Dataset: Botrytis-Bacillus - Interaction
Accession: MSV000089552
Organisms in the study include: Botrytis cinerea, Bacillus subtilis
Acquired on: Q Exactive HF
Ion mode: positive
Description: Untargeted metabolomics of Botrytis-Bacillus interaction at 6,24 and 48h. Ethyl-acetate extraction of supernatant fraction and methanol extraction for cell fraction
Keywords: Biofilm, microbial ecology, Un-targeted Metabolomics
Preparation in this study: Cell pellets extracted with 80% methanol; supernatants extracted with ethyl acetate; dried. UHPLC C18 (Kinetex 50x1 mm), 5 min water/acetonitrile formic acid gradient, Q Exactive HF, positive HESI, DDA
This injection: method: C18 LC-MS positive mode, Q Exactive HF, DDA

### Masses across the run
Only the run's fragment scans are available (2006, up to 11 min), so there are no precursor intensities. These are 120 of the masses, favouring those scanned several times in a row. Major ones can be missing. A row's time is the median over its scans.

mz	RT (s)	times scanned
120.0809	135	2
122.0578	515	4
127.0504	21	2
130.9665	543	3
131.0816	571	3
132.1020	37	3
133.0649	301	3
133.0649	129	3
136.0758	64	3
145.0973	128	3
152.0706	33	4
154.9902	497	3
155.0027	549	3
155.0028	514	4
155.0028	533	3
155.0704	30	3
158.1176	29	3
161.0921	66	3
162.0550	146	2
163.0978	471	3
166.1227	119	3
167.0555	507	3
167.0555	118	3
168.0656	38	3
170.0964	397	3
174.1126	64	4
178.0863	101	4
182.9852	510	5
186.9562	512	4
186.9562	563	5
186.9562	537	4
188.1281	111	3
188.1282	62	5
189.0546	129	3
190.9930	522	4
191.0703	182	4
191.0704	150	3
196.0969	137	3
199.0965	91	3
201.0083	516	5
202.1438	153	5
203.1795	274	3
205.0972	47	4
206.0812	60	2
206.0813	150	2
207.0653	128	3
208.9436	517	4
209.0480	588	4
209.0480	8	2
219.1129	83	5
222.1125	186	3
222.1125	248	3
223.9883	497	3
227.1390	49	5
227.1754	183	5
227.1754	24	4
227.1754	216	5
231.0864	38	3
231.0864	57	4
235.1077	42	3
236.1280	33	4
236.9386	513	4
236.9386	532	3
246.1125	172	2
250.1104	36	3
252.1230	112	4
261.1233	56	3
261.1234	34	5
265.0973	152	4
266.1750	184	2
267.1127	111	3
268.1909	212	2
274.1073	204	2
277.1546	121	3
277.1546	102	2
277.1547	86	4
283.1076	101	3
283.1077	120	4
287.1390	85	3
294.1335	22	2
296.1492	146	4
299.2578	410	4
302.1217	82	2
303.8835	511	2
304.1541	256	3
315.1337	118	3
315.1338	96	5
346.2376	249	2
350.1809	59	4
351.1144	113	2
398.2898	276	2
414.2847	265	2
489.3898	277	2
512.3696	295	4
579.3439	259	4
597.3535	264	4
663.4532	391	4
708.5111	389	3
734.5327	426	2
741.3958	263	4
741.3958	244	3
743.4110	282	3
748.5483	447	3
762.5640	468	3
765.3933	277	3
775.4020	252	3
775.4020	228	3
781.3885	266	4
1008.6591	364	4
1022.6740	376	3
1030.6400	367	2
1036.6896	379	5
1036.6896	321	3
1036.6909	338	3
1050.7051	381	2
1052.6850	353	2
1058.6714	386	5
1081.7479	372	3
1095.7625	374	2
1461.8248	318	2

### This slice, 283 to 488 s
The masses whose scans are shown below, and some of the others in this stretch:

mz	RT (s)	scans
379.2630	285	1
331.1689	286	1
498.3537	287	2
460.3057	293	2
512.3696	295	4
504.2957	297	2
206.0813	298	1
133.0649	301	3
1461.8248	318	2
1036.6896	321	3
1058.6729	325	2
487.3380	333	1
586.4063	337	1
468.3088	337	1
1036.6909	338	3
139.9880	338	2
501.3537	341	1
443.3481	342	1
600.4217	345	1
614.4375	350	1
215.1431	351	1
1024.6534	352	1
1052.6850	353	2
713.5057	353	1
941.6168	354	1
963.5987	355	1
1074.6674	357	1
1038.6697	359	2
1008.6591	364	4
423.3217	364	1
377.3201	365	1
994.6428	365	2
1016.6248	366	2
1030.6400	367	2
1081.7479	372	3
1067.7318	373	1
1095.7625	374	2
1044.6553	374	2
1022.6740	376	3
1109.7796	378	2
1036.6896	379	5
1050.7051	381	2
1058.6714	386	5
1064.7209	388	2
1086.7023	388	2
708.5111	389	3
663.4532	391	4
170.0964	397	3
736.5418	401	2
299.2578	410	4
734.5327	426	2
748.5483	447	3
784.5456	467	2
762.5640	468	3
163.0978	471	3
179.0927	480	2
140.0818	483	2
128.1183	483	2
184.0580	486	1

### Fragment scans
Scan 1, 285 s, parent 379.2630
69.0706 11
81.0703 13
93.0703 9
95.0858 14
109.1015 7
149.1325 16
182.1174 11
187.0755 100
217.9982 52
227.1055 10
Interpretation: Likely formula C26H34O2 ([M+H]+, ion C26H35O2+). (p = 0.83). Likely class: Prenol lipids.
Annotated peaks: m/z 187.0755 C12H11O2+ (loss of C14H24); m/z 149.1325 C11H17+; m/z 109.1015 C8H13+; m/z 95.0858 C7H11+; m/z 93.0703 C7H9+; m/z 81.0703 C6H9+; m/z 69.0706 C5H9+
Ranked candidates for C26H34O2 [M+H]+: CC(C)=CCCC(C)=CCCC(C)=CCc1c(C)c(O)c2ccccc2c1O (0.45); CC(C)=CCCC(C)=CCCC1(C)CCc2c(C)c(O)c3ccccc3c2O1 (0.11); not listed (0.44)

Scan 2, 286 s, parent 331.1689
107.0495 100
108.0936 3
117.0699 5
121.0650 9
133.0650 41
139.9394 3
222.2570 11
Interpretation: Best formula C23H22O2 as [M+H]+; not identified further.
Annotated peaks: m/z 133.0650 C9H9O+ (loss of C14H14O); m/z 121.0650 C8H9O+; m/z 117.0699 C9H9+; m/z 107.0495 C7H7O+

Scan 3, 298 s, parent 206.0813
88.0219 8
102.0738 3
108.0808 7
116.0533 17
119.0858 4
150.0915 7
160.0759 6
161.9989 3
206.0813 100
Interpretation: Tentative composition C11H12NO3+. The call may need more than this one scan.

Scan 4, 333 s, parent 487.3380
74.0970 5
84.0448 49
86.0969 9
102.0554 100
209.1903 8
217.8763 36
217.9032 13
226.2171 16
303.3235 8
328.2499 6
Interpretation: Likely formula C25H46N2O7 ([M+H]+, ion C25H47N2O7+). (p = 0.93).
Annotated peaks: m/z 328.2499 C18H34NO4+ (loss of C7H13NO3); m/z 226.2171 C14H28NO+; m/z 209.1903 C14H25O+; m/z 102.0554 C4H8NO2+; m/z 86.0969 C5H12N+; m/z 84.0448 C4H6NO+; m/z 74.0970 C4H12N+
Ranked candidates for C25H46N2O7 [M+H]+: Gageotetrin A, CCC(C)CCCCCCCC(O)CC(=O)NC(CCC(=O)O)C(=O)NC(CC(C)C)C(=O)O (0.14); CCCCCCCCCCCC(O)CC(=O)NC(CCC(=O)O)C(=O)NC(C(=O)O)C(C)CC (in silico) (0.03); not listed (0.83)

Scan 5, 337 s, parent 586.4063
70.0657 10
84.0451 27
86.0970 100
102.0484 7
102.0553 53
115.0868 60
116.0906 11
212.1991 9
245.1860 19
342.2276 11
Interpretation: Likely formula C30H55N3O8 ([M+H]+, ion C30H56N3O8+). (p = 0.95).
Annotated peaks: m/z 342.2276 C18H32NO5+; m/z 245.1860 C12H25N2O3+; m/z 115.0868 C5H11N2O+; m/z 102.0553 C4H8NO2+; m/z 86.0970 C5H12N+; m/z 84.0451 C4H6NO+; m/z 70.0657 C4H8N+

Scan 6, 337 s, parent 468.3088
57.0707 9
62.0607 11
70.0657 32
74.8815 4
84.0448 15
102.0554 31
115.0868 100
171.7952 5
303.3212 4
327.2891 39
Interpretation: Fragments are those of a lysophosphatidylethanolamine. Mass fits LPE 17:0, C22H46NO7P, as [M+H]+.
Annotated peaks: m/z 327.2891 C20H39O3+ (loss of C2H8NO4P); m/z 102.0554 C4H8NO2+; m/z 84.0448 C4H6NO+; m/z 70.0657 C4H8N+; m/z 62.0607 C2H8NO+; m/z 57.0707 C4H9+

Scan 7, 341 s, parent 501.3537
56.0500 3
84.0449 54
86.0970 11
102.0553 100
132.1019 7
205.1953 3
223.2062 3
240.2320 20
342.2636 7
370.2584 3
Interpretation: Likely formula C26H48N2O7 ([M+H]+, ion C26H49N2O7+). (p = 1.00).
Annotated peaks: m/z 342.2636 C19H36NO4+ (loss of C7H13NO3); m/z 240.2320 C15H30NO+; m/z 132.1019 C6H14NO2+; m/z 102.0553 C4H8NO2+; m/z 86.0970 C5H12N+; m/z 84.0449 C4H6NO+

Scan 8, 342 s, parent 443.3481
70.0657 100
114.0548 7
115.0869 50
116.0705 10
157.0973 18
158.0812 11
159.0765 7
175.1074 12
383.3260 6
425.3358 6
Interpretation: Likely formula C24H46N2O5 ([M+H]+, ion C24H47N2O5+). (p = 0.99).
Annotated peaks: m/z 175.1074 C7H15N2O3+; m/z 159.0765 C6H11N2O3+; m/z 158.0812 C7H12NO3+; m/z 157.0973 C7H13N2O2+; m/z 116.0705 C5H10NO2+; m/z 115.0869 C5H11N2O+; m/z 114.0548 C5H8NO2+; m/z 70.0657 C4H8N+

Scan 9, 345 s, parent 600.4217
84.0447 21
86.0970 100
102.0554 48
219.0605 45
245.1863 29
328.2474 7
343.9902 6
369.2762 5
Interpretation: Likely formula C31H57N3O8 ([M+H]+, ion C31H58N3O8+). (p = 0.96).
Annotated peaks: m/z 369.2762 C20H37N2O4+; m/z 245.1863 C12H25N2O3+; m/z 102.0554 C4H8NO2+; m/z 86.0970 C5H12N+; m/z 84.0447 C4H6NO+

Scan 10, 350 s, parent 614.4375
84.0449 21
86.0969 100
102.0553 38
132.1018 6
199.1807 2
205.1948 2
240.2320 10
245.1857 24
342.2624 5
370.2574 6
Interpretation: Likely formula C32H59N3O8 ([M+H]+, ion C32H60N3O8+). (p = 0.99).
Annotated peaks: m/z 245.1857 C12H25N2O3+; m/z 240.2320 C15H30NO+; m/z 132.1018 C6H14NO2+; m/z 102.0553 C4H8NO2+; m/z 86.0969 C5H12N+; m/z 84.0449 C4H6NO+

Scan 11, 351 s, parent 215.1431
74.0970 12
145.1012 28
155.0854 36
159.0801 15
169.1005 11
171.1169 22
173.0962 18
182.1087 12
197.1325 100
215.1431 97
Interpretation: Composition C15H19O+; not identified further. (p = 1.00).
Annotated peaks: m/z 215.1431 precursor; m/z 197.1325 C15H17+ (loss of H2O); m/z 182.1087 C14H14+•; m/z 173.0962 C12H13O+ (loss of C3H6); m/z 171.1169 C13H15+ (loss of C2H4O); m/z 169.1005 C13H13+ (loss of C2H6O); m/z 159.0801 C11H11O+ (loss of C4H8); m/z 155.0854 C12H11+ (loss of C3H8O); m/z 145.1012 C11H13+ (loss of C4H6O)

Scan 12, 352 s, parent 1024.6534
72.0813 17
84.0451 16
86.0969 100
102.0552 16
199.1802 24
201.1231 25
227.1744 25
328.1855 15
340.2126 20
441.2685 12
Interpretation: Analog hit: Surfactin B | CC(C)CCCCCCCCC1CC(=O)NC(CCC(=O)O)C(=O)NC(CC(C)C)C(=O)NC(CC(C)C)C(=O)NC(C(C)C)C(=O)NC(CC(=O)O)C(=O)NC(CC(C)C)C(=O)NC(CC(C)C)C(=O)O1 | [M+H]+ | delta +1.9793 | +O -CH2. That gives C51H89N7O14 ([M+H]+). The link is tentative.
Annotated peaks: m/z 441.2685 C16H37N6O8+; m/z 201.1231 C9H17N2O3+; m/z 199.1802 C11H23N2O+; m/z 102.0552 C4H8NO2+; m/z 86.0969 C5H12N+; m/z 84.0451 C4H6NO+

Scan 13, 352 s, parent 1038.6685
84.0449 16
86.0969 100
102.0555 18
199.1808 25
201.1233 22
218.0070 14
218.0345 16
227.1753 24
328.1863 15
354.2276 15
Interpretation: Level 3: related to the [M+H]+ ion of Surfactin B, CC(C)CCCCCCCCC1CC(=O)NC(CCC(=O)O)C(=O)NC(CC(C)C)C(=O)NC(CC(C)C)C(=O)NC(C(C)C)C(=O)NC(CC(=O)O)C(=O)NC(CC(C)C)C(=O)NC(CC(C)C)C(=O)O1, with +O (+15.9949 Da). Ion C52H92N7O14+, neutral C52H91N7O14. Reads as an extra oxygen (hydroxylated or oxidized form). The link is tentative.
Annotated peaks: m/z 354.2276 C19H32NO5+; m/z 227.1753 C12H23N2O2+; m/z 201.1233 C9H17N2O3+; m/z 199.1808 C11H23N2O+; m/z 102.0555 C4H8NO2+; m/z 86.0969 C5H12N+; m/z 84.0449 C4H6NO+

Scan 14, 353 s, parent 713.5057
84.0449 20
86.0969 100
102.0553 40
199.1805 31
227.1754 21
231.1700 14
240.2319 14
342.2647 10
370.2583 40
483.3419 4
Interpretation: Likely formula C37H68N4O9 ([M+H]+, ion C37H69N4O9+). (p = 0.99). Likely class: Carboxylic acids and derivatives.
Annotated peaks: m/z 342.2647 C19H36NO4+; m/z 240.2319 C15H30NO+; m/z 231.1700 C11H23N2O3+; m/z 227.1754 C12H23N2O2+; m/z 199.1805 C11H23N2O+; m/z 102.0553 C4H8NO2+; m/z 86.0969 C5H12N+; m/z 84.0449 C4H6NO+
Ranked candidates for C37H68N4O9 [M+H]+: Gageotetrin C, CCC(C)CC(C)CCCCC(O)CC(=O)NC(CCC(=O)O)C(=O)NC(CC(C)C)C(=O)NC(CC(C)C)C(=O)NC(CC(C)C)C(=O)O (0.06); CCC(C)CC(C)CCCCCC(O)CC(=O)NC(CCC(=O)O)C(=O)NC(CC(C)C)C(=O)NC(CC(C)C)C(=O)NC(C(=O)O)C(C)C (in silico) (0.04); CCC(C)CCCCCCCCC(O)CC(=O)NC(CCC(=O)O)C(=O)NC(CC(C)C)C(=O)NC(CC(C)C)C(=O)NC(C(=O)O)C(C)C (in silico) (0.03); not listed (0.87)

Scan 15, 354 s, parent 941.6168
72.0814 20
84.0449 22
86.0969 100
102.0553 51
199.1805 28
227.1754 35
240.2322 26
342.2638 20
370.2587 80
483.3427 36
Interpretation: Likely formula C47H84N6O13 ([M+H]+, ion C47H85N6O13+). (p = 0.92).
Annotated peaks: m/z 483.3427 C26H47N2O6+; m/z 370.2587 C20H36NO5+; m/z 342.2638 C19H36NO4+; m/z 240.2322 C15H30NO+; m/z 227.1754 C12H23N2O2+; m/z 199.1805 C11H23N2O+; m/z 102.0553 C4H8NO2+; m/z 86.0969 C5H12N+; m/z 84.0449 C4H6NO+; m/z 72.0814 C4H10N+

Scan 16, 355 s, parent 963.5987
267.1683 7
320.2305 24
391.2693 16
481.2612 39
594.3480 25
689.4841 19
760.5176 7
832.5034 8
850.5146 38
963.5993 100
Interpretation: Appears at about the same time as scan 15, and together they fit one molecule, C47H84N6O13, as [M+H]+ there and [M+Na]+ here. From this scan alone: No formula scored well. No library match.

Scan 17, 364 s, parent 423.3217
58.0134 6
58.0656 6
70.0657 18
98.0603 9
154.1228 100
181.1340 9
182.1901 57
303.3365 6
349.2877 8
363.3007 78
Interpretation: Tentative composition C24H43N2O4+. (p = 0.79).
Annotated peaks: m/z 363.3007 C22H39N2O2+ (loss of C2H4O2); m/z 182.1901 C12H24N+; m/z 181.1340 C10H17N2O+; m/z 154.1228 C9H16NO+; m/z 98.0603 C5H8NO+; m/z 70.0657 C4H8N+; m/z 58.0656 C3H8N+

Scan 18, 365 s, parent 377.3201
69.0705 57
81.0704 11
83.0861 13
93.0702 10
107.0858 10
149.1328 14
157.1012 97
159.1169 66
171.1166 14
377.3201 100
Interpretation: Composition C28H41+; not identified further. (p = 0.99).
Annotated peaks: m/z 377.3201 precursor; m/z 171.1166 C13H15+; m/z 159.1169 C12H15+; m/z 157.1012 C12H13+; m/z 149.1328 C11H17+; m/z 107.0858 C8H11+; m/z 93.0702 C7H9+; m/z 83.0861 C6H11+; m/z 81.0704 C6H9+; m/z 69.0705 C5H9+
Ranked candidates for C28H44O2 [M+H-2H2O]+: CC1=C(C=CC2=CCCC3(C)C2CCC3C(C)C=CC(C)C(C)C)CC(O)CC1O (0.06); CC(C)C(C)C=CC(C)C1CCC2C3=C(CCC21C)C1(C)CCC(O)CC1(O)C=C3 (in silico) (0.05); not listed (0.89)

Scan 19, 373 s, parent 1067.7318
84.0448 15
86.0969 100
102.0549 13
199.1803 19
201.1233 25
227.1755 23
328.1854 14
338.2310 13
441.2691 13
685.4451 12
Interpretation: Likely formula C54H95N7O13 ([M+NH4]+, ion C54H99N8O13+). (p = 0.94).
Annotated peaks: m/z 338.2310 C15H28N7O2+; m/z 227.1755 C12H23N2O2+; m/z 201.1233 C9H17N2O3+; m/z 199.1803 C11H23N2O+; m/z 102.0549 C4H8NO2+; m/z 86.0969 C5H12N+; m/z 84.0448 C4H6NO+
Ranked candidates for C54H95N7O13 [M+NH4]+: Surfactin D, CC(C)CCCCCCCCCCC1CC(=O)NC(CCC(=O)O)C(=O)NC(CC(C)C)C(=O)NC(CC(C)C)C(=O)NC(C(C)C)C(=O)NC(CC(=O)O)C(=O)NC(CC(C)C)C(=O)NC(CC(C)C)C(=O)O1 (0.15); CCC(C)CCCCCCCCCC1CC(=O)NC(CC(=O)O)C(=O)NC(CC(C)C)C(=O)NC(CC(C)C)C(=O)NC(C(C)C)C(=O)NC(CCC(=O)O)C(=O)NC(CC(C)C)C(=O)NC(CC(C)C)C(=O)O1 (0.09); CCCCCCCCCCCCCC1CC(=O)NC(CCC(=O)O)C(=O)NC(CC(C)C)C(=O)NC(CC(C)C)C(=O)NC(C(C)C)C(=O)NC(CC(=O)O)C(=O)NC(CC(C)C)C(=O)NC(CC(C)C)C(=O)O1 (in silico) (0.03); not listed (0.73)

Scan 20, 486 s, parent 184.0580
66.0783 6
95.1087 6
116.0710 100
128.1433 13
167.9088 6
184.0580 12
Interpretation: Tentative composition C6H11NNaO4+. (p = 0.51).
Annotated peaks: m/z 184.0580 precursor; m/z 116.0710 C5H10NO2+ (loss of CHNaO2)
Ranked candidates for C6H11NO4 [M+Na]+: Glutamic acid gamma methyl ester, COC(=O)CCC(N)C(=O)O (0.34); not listed (0.66)

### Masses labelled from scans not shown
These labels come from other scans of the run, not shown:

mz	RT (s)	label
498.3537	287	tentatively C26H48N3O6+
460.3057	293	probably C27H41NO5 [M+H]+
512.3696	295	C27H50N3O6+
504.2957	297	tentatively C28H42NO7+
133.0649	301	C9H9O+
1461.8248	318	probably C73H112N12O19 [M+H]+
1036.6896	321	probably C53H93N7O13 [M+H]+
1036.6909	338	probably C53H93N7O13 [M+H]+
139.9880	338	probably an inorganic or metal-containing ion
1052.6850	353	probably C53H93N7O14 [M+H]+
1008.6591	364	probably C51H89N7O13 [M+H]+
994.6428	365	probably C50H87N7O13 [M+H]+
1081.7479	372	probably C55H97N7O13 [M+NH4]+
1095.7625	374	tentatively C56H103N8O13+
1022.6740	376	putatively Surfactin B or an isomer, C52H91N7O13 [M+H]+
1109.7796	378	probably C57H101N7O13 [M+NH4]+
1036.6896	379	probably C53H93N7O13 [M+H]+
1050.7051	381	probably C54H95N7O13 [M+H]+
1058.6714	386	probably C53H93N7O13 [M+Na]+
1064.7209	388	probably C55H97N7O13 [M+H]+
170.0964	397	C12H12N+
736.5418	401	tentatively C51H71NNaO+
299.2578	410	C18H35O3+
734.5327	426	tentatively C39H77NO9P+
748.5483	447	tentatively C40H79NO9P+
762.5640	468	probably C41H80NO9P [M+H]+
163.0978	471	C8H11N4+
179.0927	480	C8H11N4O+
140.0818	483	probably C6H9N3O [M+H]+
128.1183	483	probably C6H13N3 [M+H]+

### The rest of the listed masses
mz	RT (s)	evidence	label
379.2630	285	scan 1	probably C26H34O2 [M+H]+
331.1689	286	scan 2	probably C23H22O2 [M+H]+
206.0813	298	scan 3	tentatively C11H12NO3+
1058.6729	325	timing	probably [M+Na]+ of the molecule that gives 1036.6896 (C53H93N7O13)
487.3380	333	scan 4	probably C25H46N2O7 [M+H]+
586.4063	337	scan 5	probably C30H55N3O8 [M+H]+
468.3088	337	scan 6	LPE 17:0, C22H46NO7P [M+H]+
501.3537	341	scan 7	probably C26H48N2O7 [M+H]+
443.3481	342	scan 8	probably C24H46N2O5 [M+H]+
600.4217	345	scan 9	probably C31H57N3O8 [M+H]+
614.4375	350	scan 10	probably C32H59N3O8 [M+H]+
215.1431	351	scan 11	C15H19O+
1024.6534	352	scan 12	probably C51H89N7O14 [M+H]+
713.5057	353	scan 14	probably C37H68N4O9 [M+H]+
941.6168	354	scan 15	probably C47H84N6O13 [M+H]+
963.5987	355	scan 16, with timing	probably [M+Na]+ of the molecule that gives 941.6168 (C47H84N6O13)
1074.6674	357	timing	probably [M+Na]+ of the molecule that gives 1052.6850 (C53H93N7O14)
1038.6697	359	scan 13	probably C52H91N7O14 [M+H]+
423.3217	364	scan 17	tentatively C24H43N2O4+
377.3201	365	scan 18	C28H41+
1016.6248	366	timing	probably [M+Na]+ of the molecule that gives 994.6428 (C50H87N7O13)
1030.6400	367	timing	probably [M+Na]+ of the molecule that gives 1008.6591 (C51H89N7O13)
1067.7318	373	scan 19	probably C54H95N7O13 [M+NH4]+
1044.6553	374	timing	probably [M+Na]+ of the molecule that gives 1022.6740 (putatively Surfactin B or an isomer)
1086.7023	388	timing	probably [M+Na]+ of the molecule that gives 1064.7209 (C55H97N7O13)
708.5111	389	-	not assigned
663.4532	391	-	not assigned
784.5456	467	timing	probably [M+Na]+ of the molecule that gives 762.5640 (C41H80NO9P)
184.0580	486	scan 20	tentatively C6H11NNaO4+

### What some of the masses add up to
- At 321 s, 2 masses probably come from one molecule, C53H93N7O13: 1036.6896 [M+H]+ and 1058.6729 [M+Na]+.
- At 353 s, 2 masses probably come from one molecule, C53H93N7O14: 1052.6850 [M+H]+ and 1074.6674 [M+Na]+.
- At 354 s, 2 masses probably come from one molecule, C47H84N6O13: 941.6168 [M+H]+ and 963.5987 [M+Na]+.
- At 364 s, 2 masses probably come from one molecule, C51H89N7O13: 1008.6591 [M+H]+ and 1030.6400 [M+Na]+.
- At 365 s, 2 masses probably come from one molecule, C50H87N7O13: 994.6428 [M+H]+ and 1016.6248 [M+Na]+.
- At 376 s, 2 masses probably come from one molecule, putatively Surfactin B or an isomer (C52H91N7O13): 1022.6740 [M+H]+ and 1044.6553 [M+Na]+.
- At 388 s, 2 masses probably come from one molecule, C55H97N7O13: 1064.7209 [M+H]+ and 1086.7023 [M+Na]+.
- At 468 s, 2 masses probably come from one molecule, C41H80NO9P: 762.5640 [M+H]+ and 784.5456 [M+Na]+.